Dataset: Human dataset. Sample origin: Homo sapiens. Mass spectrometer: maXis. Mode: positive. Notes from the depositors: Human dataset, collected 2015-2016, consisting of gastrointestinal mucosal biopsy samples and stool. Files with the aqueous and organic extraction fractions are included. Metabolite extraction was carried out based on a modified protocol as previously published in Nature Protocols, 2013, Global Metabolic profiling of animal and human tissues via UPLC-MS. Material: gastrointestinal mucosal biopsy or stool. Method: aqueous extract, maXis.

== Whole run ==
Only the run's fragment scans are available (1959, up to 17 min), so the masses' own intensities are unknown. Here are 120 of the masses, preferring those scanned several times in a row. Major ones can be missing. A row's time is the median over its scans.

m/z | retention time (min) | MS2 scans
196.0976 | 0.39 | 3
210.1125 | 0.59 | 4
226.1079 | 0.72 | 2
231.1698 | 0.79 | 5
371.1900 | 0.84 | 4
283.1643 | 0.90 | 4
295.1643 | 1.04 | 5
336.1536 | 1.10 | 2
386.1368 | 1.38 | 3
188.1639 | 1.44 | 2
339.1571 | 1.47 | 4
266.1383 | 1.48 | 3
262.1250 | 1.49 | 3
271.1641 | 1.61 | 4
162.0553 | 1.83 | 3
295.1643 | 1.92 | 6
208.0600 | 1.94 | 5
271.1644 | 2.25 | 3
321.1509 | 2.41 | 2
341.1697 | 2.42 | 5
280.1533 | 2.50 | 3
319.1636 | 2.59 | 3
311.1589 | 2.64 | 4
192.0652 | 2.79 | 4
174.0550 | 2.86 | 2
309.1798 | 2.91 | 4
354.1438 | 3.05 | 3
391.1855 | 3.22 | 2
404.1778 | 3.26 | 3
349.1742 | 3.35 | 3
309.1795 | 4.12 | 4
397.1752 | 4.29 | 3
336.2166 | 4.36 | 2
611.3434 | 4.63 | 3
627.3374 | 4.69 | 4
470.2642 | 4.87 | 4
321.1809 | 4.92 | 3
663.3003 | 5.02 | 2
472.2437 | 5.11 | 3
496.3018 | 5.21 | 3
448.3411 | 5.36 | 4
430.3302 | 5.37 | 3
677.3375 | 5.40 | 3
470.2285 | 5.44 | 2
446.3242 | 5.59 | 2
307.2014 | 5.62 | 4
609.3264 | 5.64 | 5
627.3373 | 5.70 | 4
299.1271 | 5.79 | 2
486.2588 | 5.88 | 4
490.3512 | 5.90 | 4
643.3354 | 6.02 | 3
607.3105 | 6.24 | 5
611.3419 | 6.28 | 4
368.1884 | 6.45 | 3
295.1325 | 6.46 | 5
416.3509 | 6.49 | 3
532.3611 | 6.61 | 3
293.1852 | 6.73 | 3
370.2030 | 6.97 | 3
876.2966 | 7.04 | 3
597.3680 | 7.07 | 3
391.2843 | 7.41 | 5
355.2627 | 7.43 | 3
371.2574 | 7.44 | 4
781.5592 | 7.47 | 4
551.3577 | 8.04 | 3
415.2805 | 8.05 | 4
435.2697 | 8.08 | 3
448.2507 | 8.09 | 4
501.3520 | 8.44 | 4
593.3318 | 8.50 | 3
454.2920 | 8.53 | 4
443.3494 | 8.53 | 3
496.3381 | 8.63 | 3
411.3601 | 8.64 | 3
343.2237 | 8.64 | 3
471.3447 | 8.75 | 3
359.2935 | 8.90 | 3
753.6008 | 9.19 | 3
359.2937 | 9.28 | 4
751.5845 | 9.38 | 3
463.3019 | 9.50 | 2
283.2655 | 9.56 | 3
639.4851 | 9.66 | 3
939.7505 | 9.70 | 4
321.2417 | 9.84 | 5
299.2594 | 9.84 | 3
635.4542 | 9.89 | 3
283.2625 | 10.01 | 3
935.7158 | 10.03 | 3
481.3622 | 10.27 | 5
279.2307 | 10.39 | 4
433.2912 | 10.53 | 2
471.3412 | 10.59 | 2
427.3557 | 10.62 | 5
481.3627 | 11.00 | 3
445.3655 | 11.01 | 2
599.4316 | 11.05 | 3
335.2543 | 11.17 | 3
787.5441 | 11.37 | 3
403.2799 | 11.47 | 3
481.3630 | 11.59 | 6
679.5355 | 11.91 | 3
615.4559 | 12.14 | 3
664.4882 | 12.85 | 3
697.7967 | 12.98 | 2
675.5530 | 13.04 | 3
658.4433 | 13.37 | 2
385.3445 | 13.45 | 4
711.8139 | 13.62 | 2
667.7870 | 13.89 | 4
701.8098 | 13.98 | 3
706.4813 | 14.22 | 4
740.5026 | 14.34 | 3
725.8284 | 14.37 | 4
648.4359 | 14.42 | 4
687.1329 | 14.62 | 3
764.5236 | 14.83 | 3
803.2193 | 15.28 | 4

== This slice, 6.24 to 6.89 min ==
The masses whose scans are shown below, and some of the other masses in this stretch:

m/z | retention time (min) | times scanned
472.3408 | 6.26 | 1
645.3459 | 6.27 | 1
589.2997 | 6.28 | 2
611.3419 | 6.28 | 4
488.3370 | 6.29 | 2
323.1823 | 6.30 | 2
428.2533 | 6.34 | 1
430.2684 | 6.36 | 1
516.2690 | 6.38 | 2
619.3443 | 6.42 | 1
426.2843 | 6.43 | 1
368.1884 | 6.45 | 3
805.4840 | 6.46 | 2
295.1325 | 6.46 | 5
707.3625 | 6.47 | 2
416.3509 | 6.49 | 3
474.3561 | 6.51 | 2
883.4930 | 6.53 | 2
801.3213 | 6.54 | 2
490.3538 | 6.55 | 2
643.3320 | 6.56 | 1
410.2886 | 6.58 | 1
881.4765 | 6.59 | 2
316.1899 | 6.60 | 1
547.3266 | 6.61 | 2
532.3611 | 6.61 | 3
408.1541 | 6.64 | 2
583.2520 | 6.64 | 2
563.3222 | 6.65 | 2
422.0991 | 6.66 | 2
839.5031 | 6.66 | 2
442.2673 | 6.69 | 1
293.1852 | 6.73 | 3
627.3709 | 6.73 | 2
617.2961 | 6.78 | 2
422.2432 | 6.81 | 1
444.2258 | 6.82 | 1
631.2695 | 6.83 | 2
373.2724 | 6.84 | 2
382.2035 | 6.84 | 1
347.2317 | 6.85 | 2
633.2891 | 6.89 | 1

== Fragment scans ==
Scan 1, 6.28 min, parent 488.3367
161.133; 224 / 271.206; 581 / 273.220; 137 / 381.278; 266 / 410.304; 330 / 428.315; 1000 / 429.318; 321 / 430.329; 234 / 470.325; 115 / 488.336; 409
Likely formula C29H45NO5 ([M+H]+, ion C29H46NO5+). (p = 0.97). Class: Steroids and steroid derivatives.
Peak assignments:
- m/z 488.336 C29H46NO5+ (precursor)
- m/z 470.325 C29H44NO4+
- m/z 430.329 C27H44NO3+
- m/z 428.315 C27H42NO3+
- m/z 410.304 C27H40NO2+
- m/z 381.278 C26H37O2+
- m/z 273.220 C19H29O+
- m/z 271.206 C19H27O+
- m/z 161.133 C12H17+

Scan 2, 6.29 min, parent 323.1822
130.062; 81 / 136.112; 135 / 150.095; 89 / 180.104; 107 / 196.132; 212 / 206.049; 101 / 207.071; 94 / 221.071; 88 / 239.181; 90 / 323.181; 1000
Low-mass fragments fit 136.112 C9H14N+.

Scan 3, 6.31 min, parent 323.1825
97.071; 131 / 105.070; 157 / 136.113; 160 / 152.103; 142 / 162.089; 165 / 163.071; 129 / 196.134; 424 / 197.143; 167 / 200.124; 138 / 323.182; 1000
Low-mass fragments fit 105.070 C8H9+.

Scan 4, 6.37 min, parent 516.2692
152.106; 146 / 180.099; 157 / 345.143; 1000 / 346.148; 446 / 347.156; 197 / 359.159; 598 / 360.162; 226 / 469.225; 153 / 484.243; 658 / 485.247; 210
Neutral losses: CH4O to 484.243.

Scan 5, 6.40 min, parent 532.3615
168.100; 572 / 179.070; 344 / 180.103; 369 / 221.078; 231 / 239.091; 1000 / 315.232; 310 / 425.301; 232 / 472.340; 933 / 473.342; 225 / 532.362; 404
Neutral losses: C2H4O2 to 472.340.

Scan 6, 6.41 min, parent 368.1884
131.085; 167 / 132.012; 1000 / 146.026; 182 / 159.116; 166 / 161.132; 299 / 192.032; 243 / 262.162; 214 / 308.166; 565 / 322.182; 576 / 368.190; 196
Likely formula C19H29NO4S ([M+H]+, ion C19H30NO4S+). (p = 0.88).
Peak assignments:
- m/z 368.190 C19H30NO4S+ (precursor)
- m/z 322.182 C18H28NO2S+
- m/z 308.166 C17H26NO2S+
- m/z 262.162 C16H24NS+
- m/z 192.032 C6H10NO4S+
- m/z 161.132 C12H17+
- m/z 159.116 C12H15+
- m/z 146.026 C5H8NO2S+
- m/z 132.012 C4H6NO2S+
- m/z 131.085 C10H11+

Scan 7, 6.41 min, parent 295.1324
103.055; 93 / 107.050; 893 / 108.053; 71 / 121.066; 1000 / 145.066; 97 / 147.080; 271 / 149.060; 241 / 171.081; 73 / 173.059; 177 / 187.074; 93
Likely formula C19H18O3 ([M+H]+, ion C19H19O3+). (p = 0.73).
Peak assignments:
- m/z 187.074 C12H11O2+
- m/z 173.059 C11H9O2+
- m/z 171.081 C12H11O+
- m/z 149.060 C9H9O2+
- m/z 147.080 C10H11O+
- m/z 121.066 C8H9O+
- m/z 103.055 C8H7+

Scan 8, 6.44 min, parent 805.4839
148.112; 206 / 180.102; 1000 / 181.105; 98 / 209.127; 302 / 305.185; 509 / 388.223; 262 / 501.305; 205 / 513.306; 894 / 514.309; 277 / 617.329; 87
Low-mass fragments fit 148.112 C10H14N+.

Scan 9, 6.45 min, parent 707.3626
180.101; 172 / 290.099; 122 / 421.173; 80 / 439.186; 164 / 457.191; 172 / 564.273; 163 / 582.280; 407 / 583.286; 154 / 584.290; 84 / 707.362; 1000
Formula candidates: C38H51N4O9+ 0.13.

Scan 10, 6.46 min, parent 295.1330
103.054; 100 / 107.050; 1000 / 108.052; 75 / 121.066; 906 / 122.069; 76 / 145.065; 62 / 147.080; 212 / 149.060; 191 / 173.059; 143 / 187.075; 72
Likely formula C19H18O3 ([M+H]+, ion C19H19O3+). (p = 0.73).
Peak assignments:
- m/z 187.075 C12H11O2+
- m/z 173.059 C11H9O2+
- m/z 149.060 C9H9O2+
- m/z 147.080 C10H11O+
- m/z 145.065 C10H9O+
- m/z 121.066 C8H9O+
- m/z 103.054 C8H7+

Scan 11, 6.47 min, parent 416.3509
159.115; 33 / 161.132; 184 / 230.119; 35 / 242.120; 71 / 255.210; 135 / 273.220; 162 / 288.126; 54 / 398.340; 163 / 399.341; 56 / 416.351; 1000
[M+H]+ of C27H45NO2, probably Tomatidine, CC1CCC2(NC1)OC1CC3C4CCC5CC(O)CCC5(C)C4CCC3(C)C1C2C. (p = 0.86). Class: Steroids and steroid derivatives.
Chance of each structure for C27H45NO2 [M+H]+:
- Tomatidine, CC1CCC2(NC1)OC1CC3C4CCC5CC(O)CCC5(C)C4CCC3(C)C1C2C (0.86)
- something else (0.14)
Peak assignments:
- m/z 416.351 C27H46NO2+ (precursor)
- m/z 398.340 C27H44NO+
- m/z 273.220 C19H29O+
- m/z 255.210 C19H27+
- m/z 161.132 C12H17+

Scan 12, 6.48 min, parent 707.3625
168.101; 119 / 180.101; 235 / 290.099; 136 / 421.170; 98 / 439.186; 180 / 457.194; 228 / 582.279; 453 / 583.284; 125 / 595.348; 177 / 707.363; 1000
Formula candidates: C38H51N4O9+ 0.12.

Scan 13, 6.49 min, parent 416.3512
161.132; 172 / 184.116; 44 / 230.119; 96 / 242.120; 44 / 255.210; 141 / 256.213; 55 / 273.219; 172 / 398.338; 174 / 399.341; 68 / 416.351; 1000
Ion formula C27H46NO2+; adduct and structure open. This scan alone may not settle the call.

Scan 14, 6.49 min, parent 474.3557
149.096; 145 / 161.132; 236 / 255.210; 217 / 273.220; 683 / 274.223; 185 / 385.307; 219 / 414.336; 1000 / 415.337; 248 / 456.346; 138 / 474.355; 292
Ion formula C29H48NO4+; adduct and structure open. (p = 0.99). Class: Steroids and steroid derivatives.
Peak assignments:
- m/z 474.355 C29H48NO4+ (precursor)
- m/z 456.346 C29H46NO3+
- m/z 414.336 C27H44NO2+
- m/z 273.220 C19H29O+
- m/z 255.210 C19H27+
- m/z 161.132 C12H17+
- m/z 149.096 C10H13O+

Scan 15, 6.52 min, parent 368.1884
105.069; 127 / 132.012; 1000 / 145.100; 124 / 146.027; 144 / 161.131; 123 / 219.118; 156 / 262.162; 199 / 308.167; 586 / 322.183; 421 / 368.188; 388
Likely formula C19H29NO4S ([M+H]+, ion C19H30NO4S+). (p = 0.90).
Peak assignments:
- m/z 368.188 C19H30NO4S+ (precursor)
- m/z 322.183 C18H28NO2S+
- m/z 308.167 C17H26NO2S+
- m/z 262.162 C16H24NS+
- m/z 146.027 C5H8NO2S+
- m/z 132.012 C4H6NO2S+
- m/z 105.069 C8H9+

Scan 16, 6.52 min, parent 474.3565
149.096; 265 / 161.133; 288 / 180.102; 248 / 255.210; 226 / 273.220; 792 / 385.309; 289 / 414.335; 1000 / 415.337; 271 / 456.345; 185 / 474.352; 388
Ion formula C29H48NO4+; adduct and structure open. (p = 0.99). Class: Steroids and steroid derivatives.
Peak assignments:
- m/z 456.345 C29H46NO3+
- m/z 414.335 C27H44NO2+
- m/z 385.309 C26H41O2+
- m/z 273.220 C19H29O+
- m/z 255.210 C19H27+
- m/z 180.102 C10H14NO2+
- m/z 161.133 C12H17+
- m/z 149.096 C10H13O+

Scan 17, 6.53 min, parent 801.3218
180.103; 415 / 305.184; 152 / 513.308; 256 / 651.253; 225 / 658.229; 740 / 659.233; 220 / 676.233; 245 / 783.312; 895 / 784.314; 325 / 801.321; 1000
Neutral losses: H2O to 783.312.

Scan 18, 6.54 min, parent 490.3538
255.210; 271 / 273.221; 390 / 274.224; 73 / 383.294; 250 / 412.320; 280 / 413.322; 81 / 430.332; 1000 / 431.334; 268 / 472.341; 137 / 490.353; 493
Likely formula C29H47NO5 ([M+H]+, ion C29H48NO5+). (p = 0.94). Class: Steroids and steroid derivatives.
Chance of each structure for C29H47NO5 [M+H]+:
- CC(=O)OC1CC(CO)CNC12OC1CC3C4CCC5CC(O)CCC5(C)C4CCC3(C)C1C2C (in silico) (0.15)
- CC(=O)OC1CCC2(C)C(CCC3C2CCC2(C)C3CC3OC4(NCC(CO)CC4O)C(C)C32)C1 (in silico) (0.03)
- something else (0.82)
Peak assignments:
- m/z 490.353 C29H48NO5+ (precursor)
- m/z 472.341 C29H46NO4+
- m/z 430.332 C27H44NO3+
- m/z 412.320 C27H42NO2+
- m/z 383.294 C26H39O2+
- m/z 273.221 C19H29O+
- m/z 255.210 C19H27+

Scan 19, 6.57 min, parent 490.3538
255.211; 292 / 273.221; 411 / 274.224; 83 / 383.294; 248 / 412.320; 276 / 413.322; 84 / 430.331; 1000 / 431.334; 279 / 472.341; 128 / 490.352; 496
Likely formula C29H47NO5 ([M+H]+, ion C29H48NO5+). (p = 0.94). Class: Steroids and steroid derivatives.
Chance of each structure for C29H47NO5 [M+H]+:
- CC(=O)OC1CC(CO)CNC12OC1CC3C4CCC5CC(O)CCC5(C)C4CCC3(C)C1C2C (in silico) (0.15)
- CC(=O)OC1CCC2(C)C(CCC3C2CCC2(C)C3CC3OC4(NCC(CO)CC4O)C(C)C32)C1 (in silico) (0.03)
- something else (0.82)
Peak assignments:
- m/z 490.352 C29H48NO5+ (precursor)
- m/z 472.341 C29H46NO4+
- m/z 430.331 C27H44NO3+
- m/z 412.320 C27H42NO2+
- m/z 383.294 C26H39O2+
- m/z 273.221 C19H29O+
- m/z 255.211 C19H27+

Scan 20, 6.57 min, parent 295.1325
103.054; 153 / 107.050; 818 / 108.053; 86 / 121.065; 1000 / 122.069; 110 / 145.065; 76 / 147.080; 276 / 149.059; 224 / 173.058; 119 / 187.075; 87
Likely formula C19H18O3 ([M+H]+, ion C19H19O3+). (p = 0.72).
Peak assignments:
- m/z 187.075 C12H11O2+
- m/z 149.059 C9H9O2+
- m/z 147.080 C10H11O+
- m/z 145.065 C10H9O+
- m/z 121.065 C8H9O+
- m/z 107.050 C7H7O+
- m/z 103.054 C8H7+

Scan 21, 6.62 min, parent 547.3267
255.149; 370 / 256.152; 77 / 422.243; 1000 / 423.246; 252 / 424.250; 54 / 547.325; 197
Likely formula C32H42N4O4 ([M+H]+, ion C32H43N4O4+). (p = 0.80). Class: Tetrapyrroles and derivatives.
Peak assignments:
- m/z 547.325 C32H43N4O4+ (precursor)
- m/z 422.243 C25H32N3O3+
- m/z 255.149 C16H19N2O+

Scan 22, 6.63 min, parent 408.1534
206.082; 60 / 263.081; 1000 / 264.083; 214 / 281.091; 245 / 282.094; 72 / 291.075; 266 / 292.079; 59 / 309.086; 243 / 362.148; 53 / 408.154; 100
Likely formula C22H21N3O5 ([M+H]+, ion C22H22N3O5+). (p = 0.91).
Chance of each structure for C22H21N3O5 [M+H]+:
- CC(C)C(NC(=O)c1cc2c([nH]c3ccccc32)c(-c2ccc(CO)o2)n1)C(=O)O (in silico) (0.23)
- something else (0.77)
Peak assignments:
- m/z 408.154 C22H22N3O5+ (precursor)
- m/z 362.148 C21H20N3O3+
- m/z 309.086 C17H13N2O4+
- m/z 291.075 C17H11N2O3+
- m/z 281.091 C16H13N2O3+
- m/z 263.081 C16H11N2O2+
- m/z 206.082 C11H12NO3+

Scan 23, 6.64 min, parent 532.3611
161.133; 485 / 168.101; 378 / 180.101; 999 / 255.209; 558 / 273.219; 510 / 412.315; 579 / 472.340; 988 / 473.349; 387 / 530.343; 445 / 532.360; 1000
Ion formula probably C31H50NO6+.

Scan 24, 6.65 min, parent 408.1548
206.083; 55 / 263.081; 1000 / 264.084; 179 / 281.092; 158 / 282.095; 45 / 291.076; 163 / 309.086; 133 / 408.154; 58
Likely formula C22H21N3O5 ([M+H]+, ion C22H22N3O5+). (p = 0.92).
Chance of each structure for C22H21N3O5 [M+H]+:
- CC(C)C(NC(=O)c1cc2c([nH]c3ccccc32)c(-c2ccc(CO)o2)n1)C(=O)O (in silico) (0.23)
- something else (0.77)
Peak assignments:
- m/z 408.154 C22H22N3O5+ (precursor)
- m/z 309.086 C17H13N2O4+
- m/z 291.076 C17H11N2O3+
- m/z 281.092 C16H13N2O3+
- m/z 263.081 C16H11N2O2+

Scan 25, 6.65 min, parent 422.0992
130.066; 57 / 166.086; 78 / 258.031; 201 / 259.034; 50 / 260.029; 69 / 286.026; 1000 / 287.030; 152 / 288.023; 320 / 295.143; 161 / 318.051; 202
[M+H]+ of C20H20ClNO7, probably O-Des[2-aminoethyl]-O-carboxymethyl dehydroamlodipine, CCOC(=O)c1c(COCC(=O)O)nc(C)c(C(=O)OC)c1-c1ccccc1Cl. (p = 0.85). Class: Benzene and substituted derivatives.
Chance of each structure for C20H20ClNO7 [M+H]+:
- O-Des[2-aminoethyl]-O-carboxymethyl dehydroamlodipine, CCOC(=O)c1c(COCC(=O)O)nc(C)c(C(=O)OC)c1-c1ccccc1Cl (0.85)
- something else (0.15)
Peak assignments:
- m/z 318.051 C16H13ClNO4+
- m/z 286.026 C15H9ClNO3+
- m/z 258.031 C14H9ClNO2+
- m/z 166.086 C9H12NO2+
- m/z 130.066 C9H8N+

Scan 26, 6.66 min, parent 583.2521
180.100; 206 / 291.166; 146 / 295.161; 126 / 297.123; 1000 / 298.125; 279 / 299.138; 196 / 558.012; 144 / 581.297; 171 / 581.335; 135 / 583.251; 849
Likely formula C33H34N4O6 ([M+H]+, ion C33H35N4O6+). (p = 0.77).
Chance of each structure for C33H34N4O6 [M+H]+:
- C=CC1=C(C)C(=O)NC1=Cc1[nH]c(Cc2[nH]c3c(c2CCC(=O)O)C(C)C2=C(C=C)C(=O)NC2=C3)c(CCC(=O)O)c1C (0.06)
- COc1cn2c(c(Cc3c4n(cc(OC)c3=O)-c3c(ccnc3CC(C)C)C4O)c1=O)C(=O)c1ccnc(CC(C)C)c1-2 (in silico) (0.04)
- something else (0.90)
Peak assignments:
- m/z 583.251 C33H35N4O6+ (precursor)
- m/z 299.138 C17H19N2O3+
- m/z 297.123 C17H17N2O3+
- m/z 295.161 C10H23N4O6+
- m/z 291.166 C11H23N4O5+
- m/z 180.100 C8H12N4O+•

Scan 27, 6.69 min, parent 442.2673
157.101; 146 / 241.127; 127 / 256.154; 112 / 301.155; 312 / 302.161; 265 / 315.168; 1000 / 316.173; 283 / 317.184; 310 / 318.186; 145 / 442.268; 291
Low-mass fragments fit 157.101 C12H13+.

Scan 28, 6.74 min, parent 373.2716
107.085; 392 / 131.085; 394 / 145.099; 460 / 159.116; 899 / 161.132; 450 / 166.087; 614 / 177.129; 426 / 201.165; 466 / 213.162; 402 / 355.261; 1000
Ion formula C24H37O3+; adduct and structure open. Much of the strong signal is not assigned to this ion.

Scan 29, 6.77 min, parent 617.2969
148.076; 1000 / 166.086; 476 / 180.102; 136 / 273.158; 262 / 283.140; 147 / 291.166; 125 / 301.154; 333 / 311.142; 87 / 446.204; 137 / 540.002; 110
Likely formula C34H40N4O7 ([M+H]+, ion C34H41N4O7+). (p = 0.92). Class: Tetrapyrroles and derivatives.
Chance of each structure for C34H40N4O7 [M+H]+:
- CCC1=C(C)C(Cc2[nH]c(C3c4[nH]c(Cc5[nH]c(C=O)c(C)c5CC)c(C)c4C(=O)C3C(=O)O)c(CCC(=O)O)c2C)NC1=O (in silico) (0.17)
- something else (0.83)
Peak assignments:
- m/z 446.204 C23H30N2O7+•
- m/z 311.142 C23H19O+
- m/z 301.154 C17H21N2O3+
- m/z 291.166 C11H23N4O5+
- m/z 283.140 C12H19N4O4+
- m/z 273.158 C16H21N2O2+
- m/z 180.102 C10H14NO2+
- m/z 166.086 C9H12NO2+
- m/z 148.076 C9H10NO+

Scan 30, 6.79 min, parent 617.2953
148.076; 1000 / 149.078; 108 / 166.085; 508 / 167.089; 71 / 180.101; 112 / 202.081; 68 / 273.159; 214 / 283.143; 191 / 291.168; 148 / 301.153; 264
Likely formula C34H40N4O7 ([M+H]+, ion C34H41N4O7+). This scan alone may not settle the call. (p = 0.76).
Peak assignments:
- m/z 301.153 C17H21N2O3+
- m/z 283.143 C17H19N2O2+
- m/z 273.159 C16H21N2O2+
- m/z 202.081 C7H12N3O4+
- m/z 180.101 C10H14NO2+
- m/z 166.085 C9H12NO2+
- m/z 148.076 C9H10NO+

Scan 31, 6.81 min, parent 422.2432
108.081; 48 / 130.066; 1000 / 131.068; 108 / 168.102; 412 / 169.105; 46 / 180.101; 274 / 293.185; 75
Likely formula C25H31N3O3 ([M+H]+, ion C25H32N3O3+). (p = 0.90).
Peak assignments:
- m/z 293.185 C16H25N2O3+
- m/z 180.101 C10H14NO2+
- m/z 168.102 C9H14NO2+
- m/z 130.066 C9H8N+
- m/z 108.081 C7H10N+

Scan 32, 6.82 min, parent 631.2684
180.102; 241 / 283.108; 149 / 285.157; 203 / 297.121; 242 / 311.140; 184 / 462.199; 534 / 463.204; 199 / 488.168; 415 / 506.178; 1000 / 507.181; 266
Formula candidates: C28H43N2O14+ 0.56. Under C28H43N2O14+: peaks explained: 311.140 C18H19N2O3+, 283.108 C16H15N2O3+, 180.102 C10H14NO2+.

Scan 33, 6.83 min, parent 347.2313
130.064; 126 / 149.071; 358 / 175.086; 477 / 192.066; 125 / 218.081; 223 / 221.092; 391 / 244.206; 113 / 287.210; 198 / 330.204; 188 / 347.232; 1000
Ion formula C20H31N2O3+; adduct and structure open. (p = 0.99).
Peak assignments:
- m/z 347.232 C20H31N2O3+ (precursor)
- m/z 287.210 C18H27N2O+
- m/z 244.206 C17H26N+
- m/z 221.092 C11H13N2O3+
- m/z 218.081 C12H12NO3+
- m/z 192.066 C10H10NO3+
- m/z 175.086 C10H11N2O+
- m/z 149.071 C8H9N2O+
- m/z 130.064 C9H8N+

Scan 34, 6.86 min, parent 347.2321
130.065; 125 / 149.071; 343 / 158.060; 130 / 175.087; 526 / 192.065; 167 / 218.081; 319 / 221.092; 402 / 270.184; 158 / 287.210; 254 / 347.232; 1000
Ion formula C20H31N2O3+; adduct and structure open. (p = 0.99).
Peak assignments:
- m/z 347.232 C20H31N2O3+ (precursor)
- m/z 270.184 C18H24NO+
- m/z 221.092 C11H13N2O3+
- m/z 218.081 C12H12NO3+
- m/z 192.065 C10H10NO3+
- m/z 175.087 C10H11N2O+
- m/z 158.060 C10H8NO+
- m/z 149.071 C8H9N2O+
- m/z 130.065 C9H8N+

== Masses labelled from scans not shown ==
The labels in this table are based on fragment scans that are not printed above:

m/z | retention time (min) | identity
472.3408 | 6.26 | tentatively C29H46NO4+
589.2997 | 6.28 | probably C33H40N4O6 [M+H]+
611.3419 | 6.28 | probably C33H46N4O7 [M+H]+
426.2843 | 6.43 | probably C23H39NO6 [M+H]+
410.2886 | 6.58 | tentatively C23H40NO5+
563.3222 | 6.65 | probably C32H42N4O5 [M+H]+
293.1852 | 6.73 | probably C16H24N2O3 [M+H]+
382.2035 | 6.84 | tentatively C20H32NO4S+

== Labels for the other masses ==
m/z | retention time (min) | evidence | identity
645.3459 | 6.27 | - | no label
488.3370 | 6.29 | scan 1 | probably C29H45NO5 [M+H]+
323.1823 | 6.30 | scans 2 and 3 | no label
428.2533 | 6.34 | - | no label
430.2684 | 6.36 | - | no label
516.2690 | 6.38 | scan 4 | no label
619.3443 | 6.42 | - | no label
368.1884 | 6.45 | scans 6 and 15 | probably C19H29NO4S [M+H]+
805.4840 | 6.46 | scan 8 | no label
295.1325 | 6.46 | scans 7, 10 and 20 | probably C19H18O3 [M+H]+
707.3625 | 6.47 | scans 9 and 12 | no label
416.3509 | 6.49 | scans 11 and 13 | likely Tomatidine, C27H45NO2 [M+H]+
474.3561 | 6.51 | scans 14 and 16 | C29H48NO4+
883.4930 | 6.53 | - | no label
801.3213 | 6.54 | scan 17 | no label
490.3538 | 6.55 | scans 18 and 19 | probably C29H47NO5 [M+H]+
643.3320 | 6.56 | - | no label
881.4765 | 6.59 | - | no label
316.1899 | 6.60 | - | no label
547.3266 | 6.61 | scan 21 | probably C32H42N4O4 [M+H]+
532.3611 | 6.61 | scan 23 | tentatively C31H50NO6+
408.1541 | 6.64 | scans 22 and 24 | probably C22H21N3O5 [M+H]+
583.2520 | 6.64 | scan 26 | probably C33H34N4O6 [M+H]+
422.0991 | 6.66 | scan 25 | likely O-Des[2-aminoethyl]-O-carboxymethyl dehydroamlodipine, C20H20ClNO7 [M+H]+
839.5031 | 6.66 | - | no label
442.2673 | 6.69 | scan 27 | no label
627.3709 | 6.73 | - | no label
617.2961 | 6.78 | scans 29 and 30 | probably C34H40N4O7 [M+H]+
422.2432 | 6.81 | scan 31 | probably C25H31N3O3 [M+H]+
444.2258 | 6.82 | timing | probably [M+Na]+ of the molecule that gives 422.2432 (C25H31N3O3)
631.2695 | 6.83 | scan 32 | no label
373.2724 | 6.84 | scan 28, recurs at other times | probably C24H37O3+ (the spectrum may be mixed) (perhaps background, or a peak's tail)
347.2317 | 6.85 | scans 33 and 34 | C20H31N2O3+
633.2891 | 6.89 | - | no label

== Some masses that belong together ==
- At 6.81 min, 2 masses probably come from one molecule, C25H31N3O3: 422.2432 [M+H]+ and 444.2258 [M+Na]+.